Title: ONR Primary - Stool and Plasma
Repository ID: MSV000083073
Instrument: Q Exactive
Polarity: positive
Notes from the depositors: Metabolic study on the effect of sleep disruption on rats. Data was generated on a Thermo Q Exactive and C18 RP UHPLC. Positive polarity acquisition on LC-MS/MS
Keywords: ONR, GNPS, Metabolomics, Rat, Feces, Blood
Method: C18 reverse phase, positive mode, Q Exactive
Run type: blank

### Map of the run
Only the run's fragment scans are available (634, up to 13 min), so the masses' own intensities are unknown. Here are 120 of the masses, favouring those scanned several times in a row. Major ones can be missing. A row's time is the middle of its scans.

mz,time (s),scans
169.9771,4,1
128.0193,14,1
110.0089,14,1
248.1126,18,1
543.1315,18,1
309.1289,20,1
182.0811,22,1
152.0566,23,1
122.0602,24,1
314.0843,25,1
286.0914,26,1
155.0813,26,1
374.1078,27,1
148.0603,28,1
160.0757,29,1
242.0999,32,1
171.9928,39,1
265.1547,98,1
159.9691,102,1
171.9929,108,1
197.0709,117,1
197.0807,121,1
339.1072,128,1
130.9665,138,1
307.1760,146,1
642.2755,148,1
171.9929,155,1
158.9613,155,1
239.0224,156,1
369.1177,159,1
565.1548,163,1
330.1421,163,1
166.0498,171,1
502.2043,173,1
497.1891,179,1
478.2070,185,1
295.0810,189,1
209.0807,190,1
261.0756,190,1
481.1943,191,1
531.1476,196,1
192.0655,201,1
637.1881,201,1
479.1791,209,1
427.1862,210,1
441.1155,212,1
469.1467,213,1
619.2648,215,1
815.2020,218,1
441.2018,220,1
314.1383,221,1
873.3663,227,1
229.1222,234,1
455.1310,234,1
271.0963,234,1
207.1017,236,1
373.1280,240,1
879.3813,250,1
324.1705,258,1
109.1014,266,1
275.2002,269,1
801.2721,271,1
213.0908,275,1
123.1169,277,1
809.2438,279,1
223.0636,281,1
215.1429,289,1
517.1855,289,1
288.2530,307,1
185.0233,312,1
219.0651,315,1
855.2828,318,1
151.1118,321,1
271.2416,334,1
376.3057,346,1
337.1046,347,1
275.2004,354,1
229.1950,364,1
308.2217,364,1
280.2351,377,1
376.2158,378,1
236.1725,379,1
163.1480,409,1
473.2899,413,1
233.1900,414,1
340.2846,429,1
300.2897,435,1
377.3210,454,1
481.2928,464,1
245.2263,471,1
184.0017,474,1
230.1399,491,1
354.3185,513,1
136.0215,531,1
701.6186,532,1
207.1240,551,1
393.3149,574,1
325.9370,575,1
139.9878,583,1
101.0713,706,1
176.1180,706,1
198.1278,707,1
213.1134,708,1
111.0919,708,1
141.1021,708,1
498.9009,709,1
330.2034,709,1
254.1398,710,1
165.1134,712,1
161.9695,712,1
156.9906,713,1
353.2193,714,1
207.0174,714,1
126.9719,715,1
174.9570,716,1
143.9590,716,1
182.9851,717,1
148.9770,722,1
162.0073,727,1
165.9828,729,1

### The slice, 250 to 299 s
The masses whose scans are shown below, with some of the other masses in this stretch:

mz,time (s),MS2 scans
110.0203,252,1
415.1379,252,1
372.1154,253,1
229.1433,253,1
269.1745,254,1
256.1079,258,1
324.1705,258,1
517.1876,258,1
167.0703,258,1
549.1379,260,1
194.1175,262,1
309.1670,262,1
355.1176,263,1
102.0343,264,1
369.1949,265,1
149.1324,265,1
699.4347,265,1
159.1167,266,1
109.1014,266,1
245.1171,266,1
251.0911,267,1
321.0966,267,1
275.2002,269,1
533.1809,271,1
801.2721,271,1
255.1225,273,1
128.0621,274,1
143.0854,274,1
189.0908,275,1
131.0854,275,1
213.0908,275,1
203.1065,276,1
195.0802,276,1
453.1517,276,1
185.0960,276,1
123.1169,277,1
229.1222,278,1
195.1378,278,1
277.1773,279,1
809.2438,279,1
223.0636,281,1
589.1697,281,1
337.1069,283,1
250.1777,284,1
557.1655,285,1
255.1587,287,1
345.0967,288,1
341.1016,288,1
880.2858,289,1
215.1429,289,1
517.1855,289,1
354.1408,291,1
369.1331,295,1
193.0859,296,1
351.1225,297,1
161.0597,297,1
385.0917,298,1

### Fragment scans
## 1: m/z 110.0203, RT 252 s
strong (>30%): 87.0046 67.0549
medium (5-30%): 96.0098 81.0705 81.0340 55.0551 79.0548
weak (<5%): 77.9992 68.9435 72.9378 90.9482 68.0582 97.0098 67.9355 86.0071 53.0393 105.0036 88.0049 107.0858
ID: Reads as inorganic or metal-containing ion. This scan alone may not settle the call.

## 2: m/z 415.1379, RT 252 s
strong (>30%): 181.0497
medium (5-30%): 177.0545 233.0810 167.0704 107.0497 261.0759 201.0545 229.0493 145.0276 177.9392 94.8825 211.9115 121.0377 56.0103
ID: Ion C22H23O8+, likely [M+H]+ of C22H22O8; structure open.
Peak formulas, by exact mass:
  261.0759 C14H13O5+ (C8H10O3 lost)
  233.0810 C13H13O4+ (C9H10O4 lost)
  229.0493 C13H9O4+ (C9H14O4 lost)
  201.0545 C12H9O3+
  181.0497 C9H9O4+
  177.0545 C10H9O3+
  167.0704 C9H11O3+
  145.0276 C9H5O2+
  107.0497 C7H7O+

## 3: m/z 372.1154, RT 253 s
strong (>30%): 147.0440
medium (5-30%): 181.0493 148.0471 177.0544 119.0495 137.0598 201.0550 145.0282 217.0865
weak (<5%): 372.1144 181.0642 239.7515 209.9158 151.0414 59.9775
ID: By mass alone: 137.0598 C8H9O2+.

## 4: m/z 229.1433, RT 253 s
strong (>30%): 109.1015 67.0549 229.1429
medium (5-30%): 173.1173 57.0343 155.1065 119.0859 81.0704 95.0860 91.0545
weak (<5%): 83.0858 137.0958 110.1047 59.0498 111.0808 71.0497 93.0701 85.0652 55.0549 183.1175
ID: Ion C12H21O4+, likely [M+H]+ of C12H20O4; structure open.
Peak formulas, by exact mass:
  229.1429 C12H21O4+ (precursor)
  173.1173 C9H17O3+ (C3H4O lost)
  155.1065 C9H15O2+ (C3H6O2 lost)
  137.0958 C9H13O+ (C3H8O3 lost)
  119.0859 C9H11+
  109.1015 C8H13+ (C4H8O4 lost)
  95.0860 C7H11+ (C5H10O4 lost)
  91.0545 C7H7+
  83.0858 C6H11+ (C6H10O4 lost)
  81.0704 C6H9+ (C6H12O4 lost)
  67.0549 C5H7+ (C7H14O4 lost)
  59.0498 C3H7O+ (C9H14O3 lost)
  57.0343 C3H5O+ (C9H16O3 lost)

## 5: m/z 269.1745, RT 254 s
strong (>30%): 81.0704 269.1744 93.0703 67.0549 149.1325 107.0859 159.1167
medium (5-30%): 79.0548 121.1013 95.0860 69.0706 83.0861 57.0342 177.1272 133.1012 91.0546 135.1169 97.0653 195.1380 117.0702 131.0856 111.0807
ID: Composition C15H25O4+; not identified further.
Peak formulas, by exact mass:
  269.1744 C15H25O4+ (precursor)
  195.1380 C12H19O2+ (C3H6O2 lost)
  177.1272 C12H17O+ (C3H8O3 lost)
  159.1167 C12H15+
  149.1325 C11H17+ (C4H8O4 lost)
  135.1169 C10H15+ (C5H10O4 lost)
  133.1012 C10H13+ (C5H12O4 lost)
  131.0856 C10H11+
  121.1013 C9H13+ (C6H12O4 lost)
  117.0702 C9H9+
  111.0807 C7H11O+ (C8H14O3 lost)
  107.0859 C8H11+ (C7H14O4 lost)
  97.0653 C6H9O+ (C9H16O3 lost)
  95.0860 C7H11+ (C8H14O4 lost)
  93.0703 C7H9+ (C8H16O4 lost)
  91.0546 C7H7+ (C8H18O4 lost)
  83.0861 C6H11+ (C9H14O4 lost)
  81.0704 C6H9+ (C9H16O4 lost)
  79.0548 C6H7+ (C9H18O4 lost)
  69.0706 C5H9+
  67.0549 C5H7+
  57.0342 C3H5O+

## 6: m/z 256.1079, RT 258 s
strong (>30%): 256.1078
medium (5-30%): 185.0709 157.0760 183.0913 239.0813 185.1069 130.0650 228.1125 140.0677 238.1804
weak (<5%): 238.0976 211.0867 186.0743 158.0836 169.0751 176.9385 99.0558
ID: [M+H]+ of C14H13N3O2; best candidate, uncertain: 3-(1H-indol-3-ylmethylidene)-6-methylpiperazine-2,5-dione, CC1NC(=O)C(=Cc2c[nH]c3ccccc23)NC1=O.
Peak formulas, by exact mass:
  256.1078 C14H14N3O2+ (precursor)
  239.0813 C14H11N2O2+ (NH3 lost)
  238.0976 C14H12N3O+ (H2O lost)
  228.1125 C13H14N3O+ (CO lost)
  211.0867 C13H11N2O+ (CH3NO lost)
  185.1069 C12H13N2+ (C2HNO2 lost)
  185.0709 C11H9N2O+ (C3H5NO lost)
  183.0913 C12H11N2+ (C2H3NO2 lost)
  158.0836 C10H10N2+•
  157.0760 C10H9N2+ (C4H5NO2 lost)
  130.0650 C9H8N+ (C5H6N2O2 lost)
  99.0558 C4H7N2O+ (C10H7NO lost)
Possible structures for C14H13N3O2 [M+H]+ (probability):
  3-(1H-indol-3-ylmethylidene)-6-methylpiperazine-2,5-dione, CC1NC(=O)C(=Cc2c[nH]c3ccccc23)NC1=O, p=0.64
  CC12Cc3c([nH]c4ccccc34)CN1C(=O)NC2=O, p=0.04
  not listed, p=0.32

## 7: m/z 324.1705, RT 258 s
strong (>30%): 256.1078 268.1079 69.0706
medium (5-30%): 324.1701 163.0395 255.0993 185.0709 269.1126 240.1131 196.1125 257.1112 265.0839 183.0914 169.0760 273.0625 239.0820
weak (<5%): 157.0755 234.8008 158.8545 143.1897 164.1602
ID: neoechinulin A, C=CC(C)(C)c1[nH]c2ccccc2c1C=C1NC(=O)C(C)NC1=O; C19H21N3O2, [M+H]+. No standard was run. Likely class: Carboxylic acids and derivatives.
Peak formulas, by exact mass:
  324.1701 C19H22N3O2+ (precursor)
  268.1079 C15H14N3O2+ (C4H8 lost)
  256.1078 C14H14N3O2+ (C5H8 lost)
  240.1131 C14H14N3O+ (C5H8O lost)
  239.0820 C14H11N2O2+ (C5H11N lost)
  196.1125 C14H14N+ (C5H8N2O2 lost)
  185.0709 C11H9N2O+ (C8H13NO lost)
  183.0914 C12H11N2+ (C7H11NO2 lost)
  169.0760 C11H9N2+ (C8H13NO2 lost)
  157.0755 C10H9N2+ (C9H13NO2 lost)
  69.0706 C5H9+
Possible structures for C19H21N3O2 [M+H]+ (probability):
  neoechinulin A, C=CC(C)(C)c1[nH]c2ccccc2c1C=C1NC(=O)C(C)NC1=O, p=0.90
  not listed, p=0.10

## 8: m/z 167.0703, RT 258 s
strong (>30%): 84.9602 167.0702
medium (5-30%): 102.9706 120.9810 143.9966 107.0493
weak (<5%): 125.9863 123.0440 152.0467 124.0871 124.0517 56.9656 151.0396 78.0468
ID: Composition C9H11O3+; not identified further. This scan alone may not settle the call. Much of the strong signal is not assigned to this ion.

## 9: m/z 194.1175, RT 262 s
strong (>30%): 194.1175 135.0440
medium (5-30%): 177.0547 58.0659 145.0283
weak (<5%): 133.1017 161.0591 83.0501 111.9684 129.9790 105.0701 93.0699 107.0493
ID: [M]+ of C11H16NO2; best candidate, uncertain: (4-carboxyphenyl)methyl-trimethylazanium, C[N+](C)(C)Cc1ccc(C(=O)O)cc1.
Peak formulas, by exact mass:
  194.1175 C11H16NO2+ (precursor)
  135.0440 C8H7O2+ (C3H9N lost)
  133.1017 C10H13+ (CH3NO2 lost)
  105.0701 C8H9+ (C3H7NO2 lost)
  93.0699 C7H9+ (C4H7NO2 lost)
  83.0501 C5H7O+ (C6H9NO lost)
  58.0659 C3H8N+ (C8H8O2 lost)
Possible structures for C11H16NO2 [M]+ (probability):
  (4-carboxyphenyl)methyl-trimethylazanium, C[N+](C)(C)Cc1ccc(C(=O)O)cc1, p=0.55
  (3-carboxyphenyl)methyl-trimethylazanium, C[N+](C)(C)Cc1cccc(C(=O)O)c1, p=0.06
  not listed, p=0.39

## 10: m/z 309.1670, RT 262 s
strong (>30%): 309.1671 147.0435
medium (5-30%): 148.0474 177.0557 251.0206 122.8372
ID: Best ion formula, uncertain: C15H26NaO5+. This ion alone may not settle the call.

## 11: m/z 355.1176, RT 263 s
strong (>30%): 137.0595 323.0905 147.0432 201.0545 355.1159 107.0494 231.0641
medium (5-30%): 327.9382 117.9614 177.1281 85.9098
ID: Best ion formula, uncertain: C20H19O6+.
Peak formulas, by exact mass:
  355.1159 C20H19O6+ (precursor)
  201.0545 C12H9O3+ (C8H10O3 lost)
  147.0432 C9H7O2+
  137.0595 C8H9O2+
  107.0494 C7H7O+

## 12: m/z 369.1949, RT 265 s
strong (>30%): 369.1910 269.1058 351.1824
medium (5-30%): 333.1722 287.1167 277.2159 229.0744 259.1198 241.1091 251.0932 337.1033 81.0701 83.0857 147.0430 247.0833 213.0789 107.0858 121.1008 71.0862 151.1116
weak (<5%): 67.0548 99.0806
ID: By mass alone: 151.1116 C10H15O+, 107.0858 C8H11+, 99.0806 C6H11O+, 83.0857 C6H11+, 81.0701 C6H9+, 67.0548 C5H7+.

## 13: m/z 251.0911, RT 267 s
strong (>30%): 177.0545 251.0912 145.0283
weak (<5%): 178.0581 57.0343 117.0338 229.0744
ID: Composition C13H15O5+; not identified further. Likely class: Cinnamic acids and derivatives.
Peak formulas, by exact mass:
  251.0912 C13H15O5+ (precursor)
  177.0545 C10H9O3+ (C3H6O2 lost)
  145.0283 C9H5O2+ (C4H10O3 lost)
  57.0343 C3H5O+ (C10H10O4 lost)

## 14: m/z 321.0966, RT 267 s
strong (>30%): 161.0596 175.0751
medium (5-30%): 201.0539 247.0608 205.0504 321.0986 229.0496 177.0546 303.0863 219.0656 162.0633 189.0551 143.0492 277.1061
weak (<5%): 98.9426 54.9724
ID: Composition C16H17O7+; not identified further.
Peak formulas, by exact mass:
  321.0986 C16H17O7+ (precursor)
  303.0863 C16H15O6+ (H2O lost)
  247.0608 C13H11O5+ (C3H6O2 lost)
  229.0496 C13H9O4+ (C3H8O3 lost)
  219.0656 C12H11O4+ (C4H6O3 lost)
  205.0504 C11H9O4+ (C5H8O3 lost)
  201.0539 C12H9O3+ (C4H8O4 lost)
  189.0551 C11H9O3+ (C5H8O4 lost)
  177.0546 C10H9O3+ (C6H8O4 lost)
  175.0751 C11H11O2+ (C5H6O5 lost)
  161.0596 C10H9O2+ (C6H8O5 lost)
  143.0492 C10H7O+ (C6H10O6 lost)

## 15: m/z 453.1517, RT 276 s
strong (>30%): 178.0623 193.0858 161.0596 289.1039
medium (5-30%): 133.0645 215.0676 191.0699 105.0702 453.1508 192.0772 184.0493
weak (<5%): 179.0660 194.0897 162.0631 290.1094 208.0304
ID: Ion C23H26NaO8+, likely [M+Na]+ of C23H26O8; structure open.
Peak formulas, by exact mass:
  453.1508 C23H26NaO8+ (precursor)
  215.0676 C11H12NaO3+
  193.0858 C11H13O3+
  191.0699 C11H11O3+
  178.0623 C10H10O3+•
  161.0596 C10H9O2+
  133.0645 C9H9O+
  105.0702 C8H9+
Possible structures for C23H26O8 [M+Na]+ (probability):
  COc1cc(C=CCOC(=O)C=Cc2ccc(O)cc2)cc(OC)c1OC(CO)CO (in silico), p=0.14
  not listed, p=0.86

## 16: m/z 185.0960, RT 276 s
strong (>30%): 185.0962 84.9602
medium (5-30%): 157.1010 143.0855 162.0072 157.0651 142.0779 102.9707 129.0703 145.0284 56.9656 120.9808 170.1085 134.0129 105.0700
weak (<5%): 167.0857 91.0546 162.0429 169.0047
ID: Composition C13H13O+; not identified further. This scan alone may not settle the call.

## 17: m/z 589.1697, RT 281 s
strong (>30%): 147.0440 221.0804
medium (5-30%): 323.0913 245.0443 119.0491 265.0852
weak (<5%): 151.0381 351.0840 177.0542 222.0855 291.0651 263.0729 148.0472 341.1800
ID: Best ion formula, uncertain: C32H29O11+.
Peak formulas, by exact mass:
  323.0913 C19H15O5+
  265.0852 C17H13O3+
  245.0443 C13H9O5+
  221.0804 C12H13O4+
  151.0381 C8H7O3+
  147.0440 C9H7O2+
  119.0491 C8H7O+

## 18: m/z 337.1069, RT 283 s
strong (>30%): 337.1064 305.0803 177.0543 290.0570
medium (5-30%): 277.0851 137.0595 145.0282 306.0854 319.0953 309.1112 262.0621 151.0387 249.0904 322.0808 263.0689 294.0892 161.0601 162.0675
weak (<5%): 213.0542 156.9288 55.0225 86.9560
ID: Composition C20H17O5+; not identified further.
Peak formulas, by exact mass:
  337.1064 C20H17O5+ (precursor)
  305.0803 C19H13O4+ (CH4O lost)
  290.0570 C18H10O4+•
  262.0621 C17H10O3+•
  249.0904 C17H13O2+ (C3H4O3 lost)
  213.0542 C13H9O3+ (C7H8O2 lost)
  177.0543 C10H9O3+ (C10H8O2 lost)
  161.0601 C10H9O2+ (C10H8O3 lost)
  151.0387 C8H7O3+ (C12H10O2 lost)
  145.0282 C9H5O2+ (C11H12O3 lost)
  137.0595 C8H9O2+

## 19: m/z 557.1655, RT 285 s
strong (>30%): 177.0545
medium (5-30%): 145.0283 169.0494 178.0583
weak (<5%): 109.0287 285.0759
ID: Composition C28H29O12+; not identified further. Likely class: Cinnamic acids and derivatives.
Peak formulas, by exact mass:
  177.0545 C10H9O3+
  169.0494 C8H9O4+
  145.0283 C9H5O2+

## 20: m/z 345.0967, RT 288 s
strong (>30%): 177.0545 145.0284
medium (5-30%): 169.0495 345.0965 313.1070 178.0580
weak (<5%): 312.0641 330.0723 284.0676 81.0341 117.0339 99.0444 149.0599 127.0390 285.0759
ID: Best ion formula, uncertain: C18H17O7+.
Peak formulas, by exact mass:
  345.0965 C18H17O7+ (precursor)
  177.0545 C10H9O3+ (C8H8O4 lost)
  169.0495 C8H9O4+ (C10H8O3 lost)
  145.0284 C9H5O2+
Possible structures for C18H16O7 [M+H]+ (probability):
  COc1cc(C=CC(=O)Oc2ccc(C(=O)O)cc2OC)ccc1O, p=0.24
  COC(=O)c1ccc(OC(=O)C=Cc2ccc(O)c(OC)c2)c(O)c1, p=0.12
  not listed, p=0.64

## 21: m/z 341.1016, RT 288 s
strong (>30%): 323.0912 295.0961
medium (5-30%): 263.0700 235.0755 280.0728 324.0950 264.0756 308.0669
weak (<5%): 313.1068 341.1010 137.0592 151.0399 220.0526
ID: Ion C19H17O6+, likely [M+H]+ of C19H16O6; structure open.
Peak formulas, by exact mass:
  341.1010 C19H17O6+ (precursor)
  323.0912 C19H15O5+ (H2O lost)
  313.1068 C18H17O5+ (CO lost)
  295.0961 C18H15O4+ (CH2O2 lost)
  280.0728 C17H12O4+•
  263.0700 C17H11O3+ (C2H6O3 lost)
  235.0755 C16H11O2+ (C3H6O4 lost)
  137.0592 C8H9O2+
Possible structures for C19H16O6 [M+H]+ (probability):
  COc1cc(-c2c(O)c(C=O)cc3ccc(O)c(OC)c23)ccc1O, p=0.07
  COc1cc(-c2cc3cc(C=CC(=O)O)cc(OC)c3o2)ccc1O, p=0.05
  COc1ccc(-c2cc3cc(C=CC(=O)O)cc(OC)c3o2)cc1O, p=0.03
  not listed, p=0.85

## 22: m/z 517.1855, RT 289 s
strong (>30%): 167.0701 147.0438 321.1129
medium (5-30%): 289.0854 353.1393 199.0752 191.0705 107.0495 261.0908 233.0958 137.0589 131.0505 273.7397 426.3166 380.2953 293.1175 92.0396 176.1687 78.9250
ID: Ion C30H29O8+, likely [M+H]+ of C30H28O8; structure open.
Peak formulas, by exact mass:
  353.1393 C21H21O5+ (C9H8O3 lost)
  321.1129 C20H17O4+ (C10H12O4 lost)
  293.1175 C19H17O3+
  289.0854 C19H13O3+
  261.0908 C18H13O2+
  233.0958 C17H13O+
  199.0752 C13H11O2+
  191.0705 C11H11O3+
  167.0701 C9H11O3+
  147.0438 C9H7O2+
  137.0589 C8H9O2+
  107.0495 C7H7O+

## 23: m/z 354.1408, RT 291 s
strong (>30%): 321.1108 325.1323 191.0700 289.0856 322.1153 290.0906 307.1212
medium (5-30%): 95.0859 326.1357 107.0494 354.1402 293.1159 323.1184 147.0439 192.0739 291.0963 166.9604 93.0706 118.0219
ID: By mass alone: 107.0494 C7H7O+, 95.0859 C7H11+.

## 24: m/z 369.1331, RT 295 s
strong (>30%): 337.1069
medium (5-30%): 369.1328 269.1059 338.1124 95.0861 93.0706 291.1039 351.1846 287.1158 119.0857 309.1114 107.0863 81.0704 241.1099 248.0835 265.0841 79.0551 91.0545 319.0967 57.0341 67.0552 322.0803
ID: Composition C21H21O6+; not identified further.
Peak formulas, by exact mass:
  369.1328 C21H21O6+ (precursor)
  337.1069 C20H17O5+ (CH4O lost)
  319.0967 C20H15O4+
  119.0857 C9H11+
  107.0863 C8H11+
  95.0861 C7H11+
  93.0706 C7H9+
  91.0545 C7H7+
  81.0704 C6H9+
  79.0551 C6H7+
  67.0552 C5H7+
  57.0341 C3H5O+

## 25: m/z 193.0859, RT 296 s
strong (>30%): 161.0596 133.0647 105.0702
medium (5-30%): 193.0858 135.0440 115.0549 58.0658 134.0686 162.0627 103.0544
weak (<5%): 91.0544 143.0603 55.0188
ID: Putatively Sinapyl alcohol (C11H14O4, [M+H-H2O]+): COc1cc(C=CCO)cc(OC)c1O.
Peak formulas, by exact mass:
  193.0858 C11H13O3+ (precursor)
  161.0596 C10H9O2+ (CH4O lost)
  133.0647 C9H9O+ (C2H4O2 lost)
  115.0549 C9H7+ (C2H6O3 lost)
  105.0702 C8H9+ (C3H4O3 lost)
  103.0544 C8H7+ (C3H6O3 lost)
  91.0544 C7H7+ benzyl/tropylium

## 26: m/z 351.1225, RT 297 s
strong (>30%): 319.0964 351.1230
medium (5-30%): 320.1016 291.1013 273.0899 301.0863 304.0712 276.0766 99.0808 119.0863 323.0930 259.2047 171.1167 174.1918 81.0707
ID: Composition C21H19O5+; not identified further. This ion alone may not settle the call.
Peak formulas, by exact mass:
  351.1230 C21H19O5+ (precursor)
  319.0964 C20H15O4+ (CH4O lost)
  301.0863 C20H13O3+
  291.1013 C19H15O3+ (C2H4O2 lost)
  171.1167 C13H15+ (C8H4O5 lost)
  119.0863 C9H11+
  99.0808 C6H11O+
  81.0707 C6H9+

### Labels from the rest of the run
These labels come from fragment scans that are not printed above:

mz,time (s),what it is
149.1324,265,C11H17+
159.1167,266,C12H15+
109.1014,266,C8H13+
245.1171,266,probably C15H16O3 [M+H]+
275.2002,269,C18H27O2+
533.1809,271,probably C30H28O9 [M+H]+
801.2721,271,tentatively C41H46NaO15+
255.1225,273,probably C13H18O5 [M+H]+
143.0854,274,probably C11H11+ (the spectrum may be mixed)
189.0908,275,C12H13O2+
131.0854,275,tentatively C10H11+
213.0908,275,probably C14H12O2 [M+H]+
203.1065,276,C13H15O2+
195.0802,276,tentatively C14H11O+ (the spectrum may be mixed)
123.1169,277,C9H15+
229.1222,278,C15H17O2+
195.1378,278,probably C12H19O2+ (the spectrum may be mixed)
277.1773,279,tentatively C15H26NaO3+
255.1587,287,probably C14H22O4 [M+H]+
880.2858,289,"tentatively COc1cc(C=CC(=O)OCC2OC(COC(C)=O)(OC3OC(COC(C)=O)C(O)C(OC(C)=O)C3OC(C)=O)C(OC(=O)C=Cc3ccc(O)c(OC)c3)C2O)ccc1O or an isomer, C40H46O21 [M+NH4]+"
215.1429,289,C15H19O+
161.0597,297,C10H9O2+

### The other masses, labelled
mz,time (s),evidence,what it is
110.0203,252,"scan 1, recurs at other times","probably an inorganic or metal-containing ion (perhaps background, or a peak's tail)"
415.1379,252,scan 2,probably C22H22O8 [M+H]+
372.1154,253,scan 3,unassigned
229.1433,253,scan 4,probably C12H20O4 [M+H]+
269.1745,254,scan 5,C15H25O4+
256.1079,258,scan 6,"tentatively 3-(1H-indol-3-ylmethylidene)-6-methylpiperazine-2,5-dione, C14H13N3O2 [M+H]+"
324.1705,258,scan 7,"neoechinulin A, C19H21N3O2 [M+H]+"
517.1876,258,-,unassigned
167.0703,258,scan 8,probably C9H11O3+ (the spectrum may be mixed)
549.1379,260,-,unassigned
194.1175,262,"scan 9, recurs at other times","tentatively (4-carboxyphenyl)methyl-trimethylazanium, C11H16NO2 [M]+, usually a lab contaminant (perhaps background, or a peak's tail)"
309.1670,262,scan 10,tentatively C15H26NaO5+
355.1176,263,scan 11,tentatively C20H19O6+
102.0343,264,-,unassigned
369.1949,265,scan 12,unassigned
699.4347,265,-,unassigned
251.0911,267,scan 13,C13H15O5+
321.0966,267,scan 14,C16H17O7+
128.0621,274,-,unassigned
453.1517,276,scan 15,probably C23H26O8 [M+Na]+
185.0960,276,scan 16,probably C13H13O+
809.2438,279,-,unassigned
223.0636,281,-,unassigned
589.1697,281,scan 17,tentatively C32H29O11+
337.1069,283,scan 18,C20H17O5+
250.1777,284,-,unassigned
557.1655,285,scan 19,C28H29O12+
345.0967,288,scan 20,tentatively C18H17O7+
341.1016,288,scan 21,probably C19H16O6 [M+H]+
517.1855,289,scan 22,probably C30H28O8 [M+H]+
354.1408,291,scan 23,unassigned
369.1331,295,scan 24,C21H21O6+
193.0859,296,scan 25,"putatively Sinapyl alcohol, C11H14O4 [M+H-H2O]+"
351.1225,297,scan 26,probably C21H19O5+
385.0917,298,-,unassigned